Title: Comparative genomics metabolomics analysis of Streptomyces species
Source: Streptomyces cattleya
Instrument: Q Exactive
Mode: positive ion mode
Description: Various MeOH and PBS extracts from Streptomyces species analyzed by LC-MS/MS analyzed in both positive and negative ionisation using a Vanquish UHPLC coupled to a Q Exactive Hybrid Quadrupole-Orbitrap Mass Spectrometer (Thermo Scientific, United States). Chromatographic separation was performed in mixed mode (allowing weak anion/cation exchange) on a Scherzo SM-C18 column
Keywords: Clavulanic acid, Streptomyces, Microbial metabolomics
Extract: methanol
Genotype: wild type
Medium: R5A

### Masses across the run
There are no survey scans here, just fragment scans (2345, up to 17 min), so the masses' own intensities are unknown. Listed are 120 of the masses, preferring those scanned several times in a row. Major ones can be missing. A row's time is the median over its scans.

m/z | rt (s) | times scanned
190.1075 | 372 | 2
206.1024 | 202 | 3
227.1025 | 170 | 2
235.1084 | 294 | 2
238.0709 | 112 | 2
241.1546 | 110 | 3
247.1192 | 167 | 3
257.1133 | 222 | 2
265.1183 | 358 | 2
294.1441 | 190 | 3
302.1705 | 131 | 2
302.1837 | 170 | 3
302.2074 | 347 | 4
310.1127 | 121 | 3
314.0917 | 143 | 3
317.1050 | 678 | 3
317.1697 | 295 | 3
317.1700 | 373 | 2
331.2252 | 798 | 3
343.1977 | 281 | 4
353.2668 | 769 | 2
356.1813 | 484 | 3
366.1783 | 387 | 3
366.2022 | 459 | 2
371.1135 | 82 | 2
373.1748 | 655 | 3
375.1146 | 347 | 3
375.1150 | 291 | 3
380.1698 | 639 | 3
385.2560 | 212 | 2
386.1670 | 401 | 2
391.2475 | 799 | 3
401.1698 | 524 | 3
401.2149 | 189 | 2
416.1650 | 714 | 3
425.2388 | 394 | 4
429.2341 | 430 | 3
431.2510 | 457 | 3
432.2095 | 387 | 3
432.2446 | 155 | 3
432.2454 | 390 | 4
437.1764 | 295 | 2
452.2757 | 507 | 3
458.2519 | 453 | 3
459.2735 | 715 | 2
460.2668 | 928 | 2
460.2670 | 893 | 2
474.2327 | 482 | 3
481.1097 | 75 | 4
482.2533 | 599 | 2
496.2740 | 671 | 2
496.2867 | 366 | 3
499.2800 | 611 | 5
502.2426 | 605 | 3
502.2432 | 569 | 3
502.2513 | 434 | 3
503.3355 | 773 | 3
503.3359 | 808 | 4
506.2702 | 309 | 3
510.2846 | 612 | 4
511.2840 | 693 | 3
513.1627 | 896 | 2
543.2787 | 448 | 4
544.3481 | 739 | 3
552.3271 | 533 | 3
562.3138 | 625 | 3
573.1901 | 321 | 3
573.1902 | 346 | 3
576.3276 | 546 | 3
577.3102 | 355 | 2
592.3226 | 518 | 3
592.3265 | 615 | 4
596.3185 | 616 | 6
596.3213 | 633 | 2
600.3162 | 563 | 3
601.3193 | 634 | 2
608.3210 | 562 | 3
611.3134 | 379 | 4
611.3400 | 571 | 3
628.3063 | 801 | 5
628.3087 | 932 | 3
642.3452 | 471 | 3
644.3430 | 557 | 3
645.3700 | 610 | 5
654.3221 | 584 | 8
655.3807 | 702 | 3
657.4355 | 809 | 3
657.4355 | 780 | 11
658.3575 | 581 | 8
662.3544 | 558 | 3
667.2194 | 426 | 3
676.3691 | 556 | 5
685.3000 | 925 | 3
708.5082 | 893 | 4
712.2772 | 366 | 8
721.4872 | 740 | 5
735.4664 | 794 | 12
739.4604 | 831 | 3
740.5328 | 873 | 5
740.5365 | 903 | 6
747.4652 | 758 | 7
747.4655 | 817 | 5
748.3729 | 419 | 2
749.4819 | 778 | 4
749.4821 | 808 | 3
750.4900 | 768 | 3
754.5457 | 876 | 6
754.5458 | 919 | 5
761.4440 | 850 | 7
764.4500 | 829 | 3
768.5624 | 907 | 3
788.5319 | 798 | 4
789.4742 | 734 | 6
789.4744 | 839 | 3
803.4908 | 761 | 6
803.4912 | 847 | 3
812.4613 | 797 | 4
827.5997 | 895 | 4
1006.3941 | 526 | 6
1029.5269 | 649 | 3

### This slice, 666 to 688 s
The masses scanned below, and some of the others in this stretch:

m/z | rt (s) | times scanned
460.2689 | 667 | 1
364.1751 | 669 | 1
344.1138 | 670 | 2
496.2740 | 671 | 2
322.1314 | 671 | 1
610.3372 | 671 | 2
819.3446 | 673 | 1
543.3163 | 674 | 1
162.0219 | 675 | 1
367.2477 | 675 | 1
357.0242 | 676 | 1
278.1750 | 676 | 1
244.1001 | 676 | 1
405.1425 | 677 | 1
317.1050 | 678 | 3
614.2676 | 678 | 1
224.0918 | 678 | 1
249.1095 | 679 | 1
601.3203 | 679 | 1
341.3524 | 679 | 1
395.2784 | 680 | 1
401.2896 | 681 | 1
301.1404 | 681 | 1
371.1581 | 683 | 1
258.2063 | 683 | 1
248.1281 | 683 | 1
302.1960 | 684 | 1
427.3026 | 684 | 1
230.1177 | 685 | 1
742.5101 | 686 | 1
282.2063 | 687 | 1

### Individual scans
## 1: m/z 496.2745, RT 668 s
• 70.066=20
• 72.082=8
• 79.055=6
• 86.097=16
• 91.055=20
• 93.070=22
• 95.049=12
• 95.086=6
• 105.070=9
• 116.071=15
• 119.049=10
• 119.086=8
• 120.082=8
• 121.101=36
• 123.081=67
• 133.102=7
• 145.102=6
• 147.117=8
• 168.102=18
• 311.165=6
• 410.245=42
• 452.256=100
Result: By mass alone: 147.117 C11H15+, 145.102 C11H13+, 133.102 C10H13+, 123.081 C8H11O+, 121.101 C9H13+, 116.071 C5H10NO2+, 105.070 C8H9+, 95.049 C6H7O+, 93.070 C7H9+, 91.055 C7H7+, 86.097 C5H12N+. Commonly read as 91.055 (benzyl or tropylium), 86.097 (leucine or isoleucine immonium), though other structures fit. No formula scored well. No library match.

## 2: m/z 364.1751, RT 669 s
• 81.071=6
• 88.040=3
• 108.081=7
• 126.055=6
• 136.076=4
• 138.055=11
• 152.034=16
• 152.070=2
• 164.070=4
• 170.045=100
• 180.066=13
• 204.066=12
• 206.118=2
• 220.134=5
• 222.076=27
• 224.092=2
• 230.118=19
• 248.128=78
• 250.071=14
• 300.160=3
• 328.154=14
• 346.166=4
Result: Ion C19H26NO6+, likely [M+H]+ of C19H25NO6; structure open.
Fragment ions:
- 328.154 C19H22NO4+
- 250.071 C12H12NO5+
- 248.128 C14H18NO3+
- 230.118 C14H16NO2+
- 222.076 C11H12NO4+
- 220.134 C13H18NO2+
- 204.066 C11H10NO3+
- 180.066 C9H10NO3+
- 170.045 C7H8NO4+
- 152.034 C7H6NO3+
- 138.055 C7H8NO2+
- 126.055 C6H8NO2+
- 108.081 C7H10N+
- 81.071 C6H9+

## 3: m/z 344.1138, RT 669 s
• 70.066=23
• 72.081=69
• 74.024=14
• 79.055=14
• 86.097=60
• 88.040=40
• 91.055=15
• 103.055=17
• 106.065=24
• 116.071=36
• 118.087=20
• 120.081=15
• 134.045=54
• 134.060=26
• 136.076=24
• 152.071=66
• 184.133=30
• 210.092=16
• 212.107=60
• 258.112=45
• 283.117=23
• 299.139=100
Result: By mass alone: 152.071 C8H10NO2+, 136.076 C8H10NO+, 120.081 C8H10N+, 118.087 C5H12NO2+, 116.071 C5H10NO2+, 106.065 C7H8N+, 103.055 C8H7+, 91.055 C7H7+, 88.040 C3H6NO2+, 86.097 C5H12N+. Commonly read as 136.076 (tyrosine immonium), 120.081 (phenylalanine immonium), 86.097 (leucine or isoleucine immonium), though other structures fit. No formula scored well. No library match.

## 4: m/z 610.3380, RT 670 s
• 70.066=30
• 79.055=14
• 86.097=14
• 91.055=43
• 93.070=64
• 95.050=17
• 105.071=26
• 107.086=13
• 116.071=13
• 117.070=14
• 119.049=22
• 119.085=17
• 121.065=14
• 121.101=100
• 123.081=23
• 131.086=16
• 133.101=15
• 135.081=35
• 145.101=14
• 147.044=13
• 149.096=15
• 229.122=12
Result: Tentative composition C35H48NO8+.
Fragment ions:
- 229.122 C15H17O2+
- 149.096 C10H13O+
- 147.044 C9H7O2+
- 145.101 C11H13+
- 135.081 C9H11O+
- 133.101 C10H13+
- 131.086 C10H11+
- 123.081 C8H11O+
- 121.101 C9H13+
- 121.065 C8H9O+
- 119.085 C9H11+
- 119.049 C8H7O+
- 117.070 C9H9+
- 116.071 C5H10NO2+
- 107.086 C8H11+
- 105.071 C8H9+
- 95.050 C6H7O+
- 93.070 C7H9+
- 91.055 C7H7+
- 86.097 C5H12N+
- 79.055 C6H7+
- 70.066 C4H8N+

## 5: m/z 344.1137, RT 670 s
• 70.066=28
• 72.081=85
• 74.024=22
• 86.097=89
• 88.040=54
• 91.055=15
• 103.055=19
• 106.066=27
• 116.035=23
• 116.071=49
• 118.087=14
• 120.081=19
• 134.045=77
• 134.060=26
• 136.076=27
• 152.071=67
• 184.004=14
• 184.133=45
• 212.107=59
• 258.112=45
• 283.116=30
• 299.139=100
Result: By mass alone: 152.071 C8H10NO2+, 136.076 C8H10NO+, 134.060 C8H8NO+, 120.081 C8H10N+, 118.087 C5H12NO2+, 116.071 C5H10NO2+, 116.035 C4H6NO3+, 106.066 C7H8N+, 103.055 C8H7+, 91.055 C7H7+, 88.040 C3H6NO2+, 86.097 C5H12N+. Commonly read as 136.076 (tyrosine immonium), 120.081 (phenylalanine immonium), 91.055 (benzyl or tropylium), though other structures fit. No formula scored well. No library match.

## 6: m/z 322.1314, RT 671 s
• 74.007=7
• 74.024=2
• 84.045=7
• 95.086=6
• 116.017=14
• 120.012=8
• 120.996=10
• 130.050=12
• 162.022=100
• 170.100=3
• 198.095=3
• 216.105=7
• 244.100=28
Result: Tentative composition C13H24NO6S+.
Fragment ions:
- 244.100 C11H18NO3S+
- 216.105 C10H18NO2S+
- 162.022 C5H8NO3S+
- 130.050 C5H8NO3+
- 120.996 C3H5O3S+
- 120.012 C3H6NO2S+
- 116.017 C4H6NOS+
- 95.086 C7H11+
- 84.045 C4H6NO+
- 74.007 C2H4NS+

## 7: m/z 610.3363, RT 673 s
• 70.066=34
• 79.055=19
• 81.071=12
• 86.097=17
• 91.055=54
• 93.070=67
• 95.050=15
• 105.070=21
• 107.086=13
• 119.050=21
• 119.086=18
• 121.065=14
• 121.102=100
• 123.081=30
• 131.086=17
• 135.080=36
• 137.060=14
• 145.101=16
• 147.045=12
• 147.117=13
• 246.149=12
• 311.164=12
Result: Tentative composition C35H48NO8+.
Fragment ions:
- 311.164 C20H23O3+
- 246.149 C15H20NO2+
- 147.117 C11H15+
- 147.045 C9H7O2+
- 145.101 C11H13+
- 137.060 C8H9O2+
- 135.080 C9H11O+
- 131.086 C10H11+
- 123.081 C8H11O+
- 121.102 C9H13+
- 121.065 C8H9O+
- 119.086 C9H11+
- 119.050 C8H7O+
- 107.086 C8H11+
- 105.070 C8H9+
- 95.050 C6H7O+
- 93.070 C7H9+
- 91.055 C7H7+
- 86.097 C5H12N+
- 81.071 C6H9+
- 79.055 C6H7+
- 70.066 C4H8N+

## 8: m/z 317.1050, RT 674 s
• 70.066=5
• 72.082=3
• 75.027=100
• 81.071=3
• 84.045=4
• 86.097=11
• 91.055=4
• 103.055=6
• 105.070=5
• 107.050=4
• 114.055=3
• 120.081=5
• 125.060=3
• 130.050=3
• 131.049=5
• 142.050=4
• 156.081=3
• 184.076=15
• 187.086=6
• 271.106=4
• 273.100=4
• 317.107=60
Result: By mass alone: 120.081 C8H10N+, 103.055 C8H7+. No formula scored well. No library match.

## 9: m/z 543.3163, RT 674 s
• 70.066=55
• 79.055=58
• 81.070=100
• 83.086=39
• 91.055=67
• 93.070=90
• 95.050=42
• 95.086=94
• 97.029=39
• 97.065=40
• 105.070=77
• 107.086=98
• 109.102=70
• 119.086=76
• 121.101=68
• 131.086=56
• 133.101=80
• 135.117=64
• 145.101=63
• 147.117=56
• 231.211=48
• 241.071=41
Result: By mass alone: 147.117 C11H15+, 145.101 C11H13+, 135.117 C10H15+, 133.101 C10H13+, 131.086 C10H11+, 121.101 C9H13+, 119.086 C9H11+, 109.102 C8H13+, 107.086 C8H11+, 105.070 C8H9+, 97.065 C6H9O+, 97.029 C5H5O2+, 95.086 C7H11+, 95.050 C6H7O+, 93.070 C7H9+, 91.055 C7H7+, 81.070 C6H9+, 79.055 C6H7+. Commonly read as 91.055 (benzyl or tropylium), though other structures fit. No formula scored well. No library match.

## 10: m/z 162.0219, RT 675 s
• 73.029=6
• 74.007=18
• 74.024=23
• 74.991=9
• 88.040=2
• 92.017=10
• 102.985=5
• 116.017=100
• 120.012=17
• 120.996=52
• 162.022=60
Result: The ion is C5H8NO3S+.
Fragment ions:
- 162.022 C5H8NO3S+ (precursor)
- 120.996 C3H5O3S+
- 120.012 C3H6NO2S+
- 116.017 C4H6NOS+
- 102.985 C3H3O2S+
- 92.017 C2H6NOS+
- 74.991 C2H3OS+
- 74.024 C2H4NO2+
- 74.007 C2H4NS+
- 73.029 C3H5O2+

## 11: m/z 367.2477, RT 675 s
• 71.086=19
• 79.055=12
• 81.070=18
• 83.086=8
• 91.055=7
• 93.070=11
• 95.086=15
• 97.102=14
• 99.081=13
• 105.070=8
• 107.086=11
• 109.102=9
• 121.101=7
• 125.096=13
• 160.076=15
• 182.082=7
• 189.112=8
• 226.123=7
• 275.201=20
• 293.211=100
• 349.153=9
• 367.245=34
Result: The ion is C21H35O5+.
Fragment ions:
- 367.245 C21H35O5+ (precursor)
- 293.211 C18H29O3+
- 275.201 C18H27O2+
- 189.112 C9H17O4+
- 125.096 C8H13O+
- 121.101 C9H13+
- 109.102 C8H13+
- 107.086 C8H11+
- 105.070 C8H9+
- 99.081 C6H11O+
- 97.102 C7H13+
- 95.086 C7H11+
- 93.070 C7H9+
- 91.055 C7H7+
- 83.086 C6H11+
- 81.070 C6H9+
- 79.055 C6H7+
- 71.086 C5H11+

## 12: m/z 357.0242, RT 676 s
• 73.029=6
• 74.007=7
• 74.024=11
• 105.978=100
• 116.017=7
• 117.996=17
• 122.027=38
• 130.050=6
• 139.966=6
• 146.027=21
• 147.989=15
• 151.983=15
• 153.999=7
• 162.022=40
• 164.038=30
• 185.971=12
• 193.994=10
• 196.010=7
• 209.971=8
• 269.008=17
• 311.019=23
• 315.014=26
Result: [M+H]+ of C10H16N2O6S3; a weak lead is CC(=O)NC(CSSSCC(NC(C)=O)C(=O)O)C(=O)O or something close to it. Likely class: Carboxylic acids and derivatives.
Candidates for C10H16N2O6S3 [M+H]+, with the chance of each:
- CC(=O)NC(CSSSCC(NC(C)=O)C(=O)O)C(=O)O (0.43)
- not listed (0.57)
Fragment ions:
- 315.014 C8H15N2O5S3+
- 311.019 C9H15N2O4S3+
- 269.008 C7H13N2O3S3+
- 209.971 C5H8NO2S3+
- 196.010 C5H10NO3S2+
- 193.994 C5H8NO3S2+
- 164.038 C5H10NO3S+
- 162.022 C5H8NO3S+
- 153.999 C3H8NO2S2+
- 151.983 C3H6NO2S2+
- 146.027 C5H8NO2S+
- 139.966 CH2NO5S+
- 130.050 C5H8NO3+
- 122.027 C3H8NO2S+
- 117.996 C3H4NO2S+
- 116.017 C4H6NOS+
- 105.978 C2H4NS2+
- 74.024 C2H4NO2+
- 74.007 C2H4NS+
- 73.029 C3H5O2+

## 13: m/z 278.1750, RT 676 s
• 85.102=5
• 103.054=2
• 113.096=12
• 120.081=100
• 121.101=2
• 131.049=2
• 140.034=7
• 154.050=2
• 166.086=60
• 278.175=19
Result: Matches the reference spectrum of Phe-C7:0. Formula C16H23NO3, ion [M+H]+, structure CCCCCCC(=O)NC(Cc1ccccc1)C(=O)O.
Fragment ions:
- 278.175 C16H24NO3+ (precursor)
- 166.086 C9H12NO2+
- 131.049 C9H7O+
- 120.081 C8H10N+ phenylalanine immonium
- 113.096 C7H13O+
- 103.054 C8H7+
- 85.102 C6H13+

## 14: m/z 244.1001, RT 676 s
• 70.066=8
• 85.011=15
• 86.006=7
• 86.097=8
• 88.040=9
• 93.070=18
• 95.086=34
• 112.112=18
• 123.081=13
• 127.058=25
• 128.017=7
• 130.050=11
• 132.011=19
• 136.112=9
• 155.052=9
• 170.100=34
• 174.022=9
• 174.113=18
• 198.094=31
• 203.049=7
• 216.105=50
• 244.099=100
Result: Tentative composition C11H18NO3S+.
Fragment ions:
- 244.099 C11H18NO3S+ (precursor)
- 216.105 C10H18NO2S+
- 198.094 C10H16NOS+
- 174.113 C8H16NO3+
- 174.022 C6H8NO3S+
- 170.100 C9H16NS+
- 155.052 C8H11OS+
- 136.112 C9H14N+
- 132.011 C4H6NO2S+
- 130.050 C5H8NO3+
- 128.017 C5H6NOS+
- 127.058 C7H11S+
- 123.081 C8H11O+
- 112.112 C7H14N+
- 95.086 C7H11+
- 93.070 C7H9+
- 88.040 C3H6NO2+
- 86.097 C5H12N+
- 86.006 C3H4NS+
- 85.011 C4H5S+
- 70.066 C4H8N+

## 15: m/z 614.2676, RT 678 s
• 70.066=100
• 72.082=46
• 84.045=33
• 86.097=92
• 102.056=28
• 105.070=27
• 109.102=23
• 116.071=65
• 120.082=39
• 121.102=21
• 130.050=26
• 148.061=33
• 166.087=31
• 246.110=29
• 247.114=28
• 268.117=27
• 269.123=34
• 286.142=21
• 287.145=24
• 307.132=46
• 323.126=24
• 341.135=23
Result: By mass alone: 166.087 C9H12NO2+, 148.061 C5H10NO4+, 130.050 C5H8NO3+, 121.102 C9H13+, 116.071 C5H10NO2+, 105.070 C8H9+, 86.097 C5H12N+. Commonly read as 86.097 (leucine or isoleucine immonium), though other structures fit. No formula scored well. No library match.

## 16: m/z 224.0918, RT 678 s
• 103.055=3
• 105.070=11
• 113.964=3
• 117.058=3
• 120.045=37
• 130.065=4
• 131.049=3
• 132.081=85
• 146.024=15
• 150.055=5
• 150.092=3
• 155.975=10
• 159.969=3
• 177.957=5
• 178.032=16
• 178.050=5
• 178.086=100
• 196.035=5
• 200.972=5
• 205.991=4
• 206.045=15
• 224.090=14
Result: Ion C11H14NO4+, likely [M+H]+ of C11H13NO4; structure open. Likely class: Carboxylic acids and derivatives.
Candidates for C11H13NO4 [M+H]+, with the chance of each:
- 2-(carboxymethylamino)-3-phenylpropanoic acid, O=C(O)CNC(Cc1ccccc1)C(=O)O (0.35)
- not listed (0.65)
Fragment ions:
- 224.090 C11H14NO4+ (precursor)
- 178.086 C10H12NO2+
- 178.050 C9H8NO3+
- 150.055 C8H8NO2+
- 132.081 C9H10N+
- 130.065 C9H8N+
- 120.045 C7H6NO+
- 105.070 C8H9+

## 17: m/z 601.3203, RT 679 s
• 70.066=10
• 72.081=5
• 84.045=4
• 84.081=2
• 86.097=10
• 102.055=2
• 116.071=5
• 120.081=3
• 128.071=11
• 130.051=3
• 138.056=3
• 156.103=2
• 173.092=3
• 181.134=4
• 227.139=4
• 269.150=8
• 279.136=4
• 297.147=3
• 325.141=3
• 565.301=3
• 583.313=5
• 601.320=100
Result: Neutral losses: 2 H2O to 565.301. By mass alone: 173.092 C7H13N2O3+, 138.056 C7H8NO2+, 128.071 C6H10NO2+, 120.081 C8H10N+, 116.071 C5H10NO2+, 102.055 C4H8NO2+, 84.081 C5H10N+, 84.045 C4H6NO+. Commonly read as 120.081 (phenylalanine immonium), 84.081 (lysine or pipecolate immonium), 84.045 (glutamate or glutamine fragment), though other structures fit. No formula scored well. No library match.

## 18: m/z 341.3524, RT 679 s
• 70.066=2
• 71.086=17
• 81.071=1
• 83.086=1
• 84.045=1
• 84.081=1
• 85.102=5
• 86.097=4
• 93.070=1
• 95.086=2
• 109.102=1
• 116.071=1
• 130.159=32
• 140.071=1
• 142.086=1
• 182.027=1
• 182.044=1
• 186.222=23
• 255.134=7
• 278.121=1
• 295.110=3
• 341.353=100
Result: [M+H]+ of C21H44N2O; a weak lead is 1-dodecyl-3-octylurea, CCCCCCCCCCCCNC(=O)NCCCCCCCC or something close to it.
Fragment ions:
- 341.353 C21H45N2O+ (precursor)
- 186.222 C12H28N+
- 130.159 C8H20N+
- 95.086 C7H11+
- 86.097 C5H12N+
- 85.102 C6H13+
- 81.071 C6H9+
- 71.086 C5H11+
- 70.066 C4H8N+

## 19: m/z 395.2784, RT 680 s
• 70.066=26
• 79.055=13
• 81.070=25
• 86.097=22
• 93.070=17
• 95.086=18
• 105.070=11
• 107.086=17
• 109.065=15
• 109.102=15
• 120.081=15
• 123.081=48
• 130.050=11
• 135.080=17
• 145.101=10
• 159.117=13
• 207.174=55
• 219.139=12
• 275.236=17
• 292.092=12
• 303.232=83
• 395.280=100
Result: By mass alone: 159.117 C12H15+, 145.101 C11H13+, 135.080 C9H11O+, 130.050 C5H8NO3+, 123.081 C8H11O+, 120.081 C8H10N+, 109.102 C8H13+, 109.065 C7H9O+, 107.086 C8H11+, 105.070 C8H9+, 95.086 C7H11+, 93.070 C7H9+, 86.097 C5H12N+, 81.070 C6H9+. Commonly read as 120.081 (phenylalanine immonium), 86.097 (leucine or isoleucine immonium), though other structures fit. No formula scored well. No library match.

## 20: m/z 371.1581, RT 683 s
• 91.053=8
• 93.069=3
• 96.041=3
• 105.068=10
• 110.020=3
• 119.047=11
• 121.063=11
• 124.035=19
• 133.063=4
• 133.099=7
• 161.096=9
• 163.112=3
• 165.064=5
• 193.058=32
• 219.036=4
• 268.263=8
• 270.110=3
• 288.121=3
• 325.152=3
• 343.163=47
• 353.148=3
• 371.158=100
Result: Neutral losses: CO to 343.163. By mass alone: 163.112 C11H15O+, 161.096 C11H13O+. No formula scored well. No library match.

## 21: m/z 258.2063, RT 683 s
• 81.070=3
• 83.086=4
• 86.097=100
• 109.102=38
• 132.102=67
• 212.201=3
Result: Ion C14H28NO3+, likely [M+H]+ of C14H27NO3; structure open.
Fragment ions:
- 132.102 C6H14NO2+
- 109.102 C8H13+
- 86.097 C5H12N+

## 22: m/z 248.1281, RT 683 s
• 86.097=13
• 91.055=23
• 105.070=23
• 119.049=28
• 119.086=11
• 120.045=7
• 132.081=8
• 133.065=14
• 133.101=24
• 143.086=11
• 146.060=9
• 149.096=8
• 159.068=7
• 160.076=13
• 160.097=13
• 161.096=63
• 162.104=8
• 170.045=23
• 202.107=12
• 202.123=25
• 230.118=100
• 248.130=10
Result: Ion C14H18NO3+, likely [M+H]+ of C14H17NO3; structure open.
Fragment ions:
- 248.130 C14H18NO3+ (precursor)
- 230.118 C14H16NO2+
- 202.123 C13H16NO+
- 161.096 C11H13O+
- 160.097 C7H14NO3+
- 160.076 C10H10NO+
- 149.096 C10H13O+
- 146.060 C9H8NO+
- 143.086 C11H11+
- 133.101 C10H13+
- 133.065 C9H9O+
- 132.081 C9H10N+
- 120.045 C7H6NO+
- 119.086 C9H11+
- 119.049 C8H7O+
- 105.070 C8H9+
- 91.055 C7H7+
- 86.097 C5H12N+

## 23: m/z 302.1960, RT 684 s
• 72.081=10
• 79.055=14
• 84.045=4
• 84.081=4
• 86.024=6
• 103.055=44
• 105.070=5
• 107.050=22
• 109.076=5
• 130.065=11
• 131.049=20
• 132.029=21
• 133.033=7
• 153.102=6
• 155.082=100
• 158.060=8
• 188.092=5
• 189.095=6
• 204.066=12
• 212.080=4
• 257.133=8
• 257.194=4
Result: Tentative composition C15H28NO5+. This spectrum alone may not be enough to confirm it.
Fragment ions:
- 188.092 C8H14NO4+
- 158.060 C10H8NO+
- 132.029 C4H6NO4+
- 131.049 C9H7O+
- 130.065 C9H8N+
- 107.050 C7H7O+
- 105.070 C8H9+
- 103.055 C8H7+
- 86.024 C3H4NO2+
- 84.081 C5H10N+
- 79.055 C6H7+
- 72.081 C4H10N+

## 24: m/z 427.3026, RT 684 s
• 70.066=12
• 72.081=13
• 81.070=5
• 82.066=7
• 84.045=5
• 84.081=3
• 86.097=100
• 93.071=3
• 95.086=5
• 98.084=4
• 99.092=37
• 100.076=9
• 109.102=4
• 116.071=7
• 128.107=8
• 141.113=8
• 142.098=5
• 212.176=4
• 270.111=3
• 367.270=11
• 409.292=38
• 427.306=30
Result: C20H38N6O4, [M+H]+: leupeptin or an isomer (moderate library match). N(C(=O)C(CC(C)C)NC(=O)C(CC(C)C)NC(C)=O)C(C=O)CCCN=C(N)N.
Fragment ions:
- 427.306 C20H39N6O4+ (precursor)
- 409.292 C20H37N6O3+
- 212.176 C11H22N3O+
- 142.098 C6H12N3O+
- 141.113 C6H13N4+
- 128.107 C7H14NO+
- 100.076 C5H10NO+
- 99.092 C5H11N2+
- 86.097 C5H12N+
- 84.081 C5H10N+
- 82.066 C5H8N+
- 70.066 C4H8N+

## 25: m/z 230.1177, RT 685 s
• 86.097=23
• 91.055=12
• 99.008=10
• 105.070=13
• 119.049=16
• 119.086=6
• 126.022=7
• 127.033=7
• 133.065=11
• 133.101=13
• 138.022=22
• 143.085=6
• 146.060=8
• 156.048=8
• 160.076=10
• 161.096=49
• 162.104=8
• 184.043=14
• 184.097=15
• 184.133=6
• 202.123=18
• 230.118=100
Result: Comes out with scan 22, and the two masses fit one molecule, C14H17NO3, as [M+H]+ there and [M+H-H2O]+ here. So this ion is probably C14H16NO2+.
Fragment ions:
- 230.118 C14H16NO2+ (precursor)
- 202.123 C13H16NO+
- 162.104 C11H14O+•
- 161.096 C11H13O+
- 160.076 C10H10NO+
- 146.060 C9H8NO+
- 143.085 C11H11+
- 133.101 C10H13+
- 133.065 C9H9O+
- 119.086 C9H11+
- 119.049 C8H7O+
- 105.070 C8H9+
- 91.055 C7H7+

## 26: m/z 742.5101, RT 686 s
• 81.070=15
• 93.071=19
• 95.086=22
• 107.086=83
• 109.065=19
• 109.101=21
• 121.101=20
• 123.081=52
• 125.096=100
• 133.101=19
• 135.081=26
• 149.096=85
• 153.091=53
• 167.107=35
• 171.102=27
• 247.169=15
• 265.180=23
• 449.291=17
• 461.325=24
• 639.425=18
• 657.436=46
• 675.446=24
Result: [M+NH4]+ of C40H68O11; best candidate, uncertain: Nigericin, COC1CC(CC2CCC(C)C(C(C)C(=O)O)O2)OC2(OC(C)(C3CCC(C)(C4OC(C5OC(O)(CO)C(C)CC5C)CC4C)O3)CC2C)C1C.
Candidates for C40H68O11 [M+NH4]+, with the chance of each:
- Nigericin, COC1CC(CC2CCC(C)C(C(C)C(=O)O)O2)OC2(OC(C)(C3CCC(C)(C4OC(C5OC(O)(CO)C(C)CC5C)CC4C)O3)CC2C)C1C (0.53)
- Abierixin, COC1CC(CC(O)CCC(C)C=C(C)C(=O)O)OC2(OC(C)(C3CCC(C)(C4OC(C5OC(O)(CO)C(C)CC5C)CC4C)O3)CC2C)C1C (0.12)
- CC1CC(C)C(O)(CO)OC1C1CC(C)C(C2(C)CCC(C3(C)CC(C)C4(OC(CC5CCC(C)C(C(C)C(=O)O)O5)CC(CO)C4C)O3)O2)O1 (0.04)
- not listed (0.31)
Fragment ions:
- 675.446 C39H63O9+
- 657.436 C39H61O8+
- 639.425 C39H59O7+
- 449.291 C26H41O6+
- 265.180 C16H25O3+
- 247.169 C16H23O2+
- 171.102 C9H15O3+
- 167.107 C10H15O2+
- 153.091 C9H13O2+
- 149.096 C10H13O+
- 135.081 C9H11O+
- 133.101 C10H13+
- 125.096 C8H13O+
- 123.081 C8H11O+
- 121.101 C9H13+
- 109.101 C8H13+
- 109.065 C7H9O+
- 107.086 C8H11+
- 95.086 C7H11+
- 93.071 C7H9+
- 81.070 C6H9+

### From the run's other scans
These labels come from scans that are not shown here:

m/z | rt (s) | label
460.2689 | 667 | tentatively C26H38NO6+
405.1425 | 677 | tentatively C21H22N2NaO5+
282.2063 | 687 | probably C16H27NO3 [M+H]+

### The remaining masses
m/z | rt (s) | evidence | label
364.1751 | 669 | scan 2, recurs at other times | probably C19H25NO6 [M+H]+ (perhaps background, or a peak's tail)
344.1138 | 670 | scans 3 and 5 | unknown
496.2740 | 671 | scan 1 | unknown
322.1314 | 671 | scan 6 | tentatively C13H24NO6S+
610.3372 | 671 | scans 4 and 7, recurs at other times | tentatively C35H48NO8+ (perhaps background, or a peak's tail)
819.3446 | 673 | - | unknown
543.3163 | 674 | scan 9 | unknown
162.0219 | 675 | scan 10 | C5H8NO3S+
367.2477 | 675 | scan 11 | C21H35O5+
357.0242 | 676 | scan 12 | tentatively CC(=O)NC(CSSSCC(NC(C)=O)C(=O)O)C(=O)O or an isomer, C10H16N2O6S3 [M+H]+
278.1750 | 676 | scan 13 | putatively Phe-C7:0, C16H23NO3 [M+H]+
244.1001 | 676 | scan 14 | tentatively C11H18NO3S+
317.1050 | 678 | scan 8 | unknown
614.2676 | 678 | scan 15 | unknown
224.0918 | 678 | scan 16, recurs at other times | probably C11H13NO4 [M+H]+ (perhaps background, or a peak's tail)
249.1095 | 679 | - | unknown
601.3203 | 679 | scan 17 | unknown
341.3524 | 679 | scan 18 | tentatively 1-dodecyl-3-octylurea or an isomer, C21H44N2O [M+H]+, usually a lab contaminant
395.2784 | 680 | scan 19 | unknown
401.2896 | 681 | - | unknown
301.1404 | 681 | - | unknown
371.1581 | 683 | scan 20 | unknown
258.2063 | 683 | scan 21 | probably C14H27NO3 [M+H]+
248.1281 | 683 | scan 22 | probably C14H17NO3 [M+H]+
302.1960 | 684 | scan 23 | tentatively C15H28NO5+
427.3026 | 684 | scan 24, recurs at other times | tentatively leupeptin or an isomer, C20H38N6O4 [M+H]+ (perhaps background, or a peak's tail)
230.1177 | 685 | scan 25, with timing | probably [M+H-H2O]+ of the molecule that gives 248.1281 (C14H17NO3)
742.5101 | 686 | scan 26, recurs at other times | tentatively Nigericin, C40H68O11 [M+NH4]+ (perhaps background, or a peak's tail)

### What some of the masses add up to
- At 683 s, 2 masses probably come from one molecule, C14H17NO3: 248.1281 [M+H]+ and 230.1177 [M+H-H2O]+.